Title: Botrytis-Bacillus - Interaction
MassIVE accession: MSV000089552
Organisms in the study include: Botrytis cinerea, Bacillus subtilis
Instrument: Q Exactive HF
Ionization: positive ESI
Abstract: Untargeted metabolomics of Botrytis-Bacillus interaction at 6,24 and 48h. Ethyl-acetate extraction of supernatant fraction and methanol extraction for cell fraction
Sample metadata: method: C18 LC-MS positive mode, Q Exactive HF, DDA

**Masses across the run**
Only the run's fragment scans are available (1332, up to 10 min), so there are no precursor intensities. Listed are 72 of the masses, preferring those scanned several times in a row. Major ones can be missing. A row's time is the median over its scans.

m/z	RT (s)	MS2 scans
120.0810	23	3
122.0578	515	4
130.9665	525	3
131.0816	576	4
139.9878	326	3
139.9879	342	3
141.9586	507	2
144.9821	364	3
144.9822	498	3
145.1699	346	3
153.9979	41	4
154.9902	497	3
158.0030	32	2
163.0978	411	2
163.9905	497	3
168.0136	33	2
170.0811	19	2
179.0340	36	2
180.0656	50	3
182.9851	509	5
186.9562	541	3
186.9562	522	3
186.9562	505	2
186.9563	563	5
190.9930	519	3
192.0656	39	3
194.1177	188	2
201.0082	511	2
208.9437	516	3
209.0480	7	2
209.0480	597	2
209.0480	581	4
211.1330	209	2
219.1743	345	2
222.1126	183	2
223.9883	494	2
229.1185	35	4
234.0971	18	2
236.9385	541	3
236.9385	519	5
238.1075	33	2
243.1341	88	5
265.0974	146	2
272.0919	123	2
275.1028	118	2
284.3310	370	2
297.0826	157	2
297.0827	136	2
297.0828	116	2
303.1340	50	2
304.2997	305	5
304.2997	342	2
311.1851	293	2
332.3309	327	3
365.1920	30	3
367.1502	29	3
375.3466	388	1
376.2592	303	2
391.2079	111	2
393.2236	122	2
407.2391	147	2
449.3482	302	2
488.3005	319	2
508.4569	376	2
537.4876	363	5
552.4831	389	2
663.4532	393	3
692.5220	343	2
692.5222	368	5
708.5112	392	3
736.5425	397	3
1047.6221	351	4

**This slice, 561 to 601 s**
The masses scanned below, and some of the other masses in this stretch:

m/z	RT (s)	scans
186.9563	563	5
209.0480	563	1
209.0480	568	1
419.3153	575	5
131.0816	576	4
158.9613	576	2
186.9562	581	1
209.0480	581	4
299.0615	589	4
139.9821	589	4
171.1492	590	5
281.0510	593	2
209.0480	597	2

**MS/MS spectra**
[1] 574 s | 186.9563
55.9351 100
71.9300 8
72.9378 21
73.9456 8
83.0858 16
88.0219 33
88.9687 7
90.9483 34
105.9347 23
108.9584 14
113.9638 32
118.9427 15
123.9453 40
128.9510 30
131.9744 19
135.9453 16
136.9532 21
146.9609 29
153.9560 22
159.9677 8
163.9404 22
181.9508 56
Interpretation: Likely inorganic or metal-containing ion. (p = 0.80)

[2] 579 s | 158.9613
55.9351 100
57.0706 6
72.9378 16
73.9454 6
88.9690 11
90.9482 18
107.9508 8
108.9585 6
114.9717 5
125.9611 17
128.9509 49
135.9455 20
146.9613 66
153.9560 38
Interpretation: Likely salt cluster ion. (p = 0.80)

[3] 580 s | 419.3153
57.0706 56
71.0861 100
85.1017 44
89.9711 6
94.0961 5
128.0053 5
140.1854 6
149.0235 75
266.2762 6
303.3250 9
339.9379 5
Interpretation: Ion C26H43O4+, likely [M+H]+ of C26H42O4; structure open. (p = 0.96).
Annotated peaks:
- 149.0235 C8H5O3+
- 85.1017 C6H13+
- 71.0861 C5H11+
- 57.0706 C4H9+

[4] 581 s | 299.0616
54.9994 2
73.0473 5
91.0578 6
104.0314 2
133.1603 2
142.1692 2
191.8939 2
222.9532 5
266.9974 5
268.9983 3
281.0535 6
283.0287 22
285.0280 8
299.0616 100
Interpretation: Likely metal adduct ion. (p = 0.52)

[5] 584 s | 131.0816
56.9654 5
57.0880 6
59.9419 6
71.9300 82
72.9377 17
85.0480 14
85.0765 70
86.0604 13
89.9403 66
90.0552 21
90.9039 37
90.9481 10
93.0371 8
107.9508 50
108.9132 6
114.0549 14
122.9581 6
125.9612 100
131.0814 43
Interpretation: Ion C5H11N2O2+, likely [M+H]+ of C5H10N2O2; structure open. Much of the strong signal is not assigned to this ion.

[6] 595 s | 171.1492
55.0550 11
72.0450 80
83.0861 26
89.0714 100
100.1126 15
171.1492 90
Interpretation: Ion C9H19N2O+, likely [M+H]+ of C9H18N2O; structure open. (p = 0.90).
Annotated peaks:
- 171.1492 C9H19N2O+ (precursor)
- 100.1126 C6H14N+ loss of C3H5NO
- 89.0714 C3H9N2O+ loss of C6H10
- 83.0861 C6H11+ loss of C3H8N2O
- 72.0450 C3H6NO+ loss of C6H13N
- 55.0550 C4H7+
Candidates for C9H18N2O [M+H]+, with the chance of each:
- 3-Cyclohexyl-1,1-dimethylurea, CN(C)C(=O)NC1CCCCC1, p=0.28
- not listed, p=0.72

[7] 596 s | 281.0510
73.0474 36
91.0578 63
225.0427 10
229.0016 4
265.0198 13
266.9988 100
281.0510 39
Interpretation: Likely siloxane background ion. (p = 0.95)

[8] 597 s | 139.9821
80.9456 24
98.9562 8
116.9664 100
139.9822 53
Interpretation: Likely inorganic or metal-containing ion. (p = 0.80)

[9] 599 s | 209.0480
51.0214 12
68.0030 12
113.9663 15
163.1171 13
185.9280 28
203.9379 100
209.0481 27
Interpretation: Likely inorganic or metal-containing ion. This scan alone may not settle the call. (p = 0.78)

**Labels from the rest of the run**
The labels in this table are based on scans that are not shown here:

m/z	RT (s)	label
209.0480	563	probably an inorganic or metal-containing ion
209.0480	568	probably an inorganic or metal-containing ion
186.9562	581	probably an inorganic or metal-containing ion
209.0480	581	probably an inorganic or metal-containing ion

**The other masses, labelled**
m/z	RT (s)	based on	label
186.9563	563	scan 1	probably an inorganic or metal-containing ion
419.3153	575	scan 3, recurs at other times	probably C26H42O4 [M+H]+ (perhaps background, or a peak's tail)
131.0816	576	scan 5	probably C5H10N2O2 [M+H]+ (the spectrum may be mixed)
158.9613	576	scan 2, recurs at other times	probably a salt cluster ion (perhaps background, or a peak's tail)
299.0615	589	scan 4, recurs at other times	probably a metal adduct ion (perhaps background, or a peak's tail)
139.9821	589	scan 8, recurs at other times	probably an inorganic or metal-containing ion (perhaps background, or a peak's tail)
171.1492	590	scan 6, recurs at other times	probably C9H18N2O [M+H]+ (perhaps background, or a peak's tail)
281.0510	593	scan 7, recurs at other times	probably a siloxane background ion (perhaps background, or a peak's tail)
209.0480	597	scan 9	probably an inorganic or metal-containing ion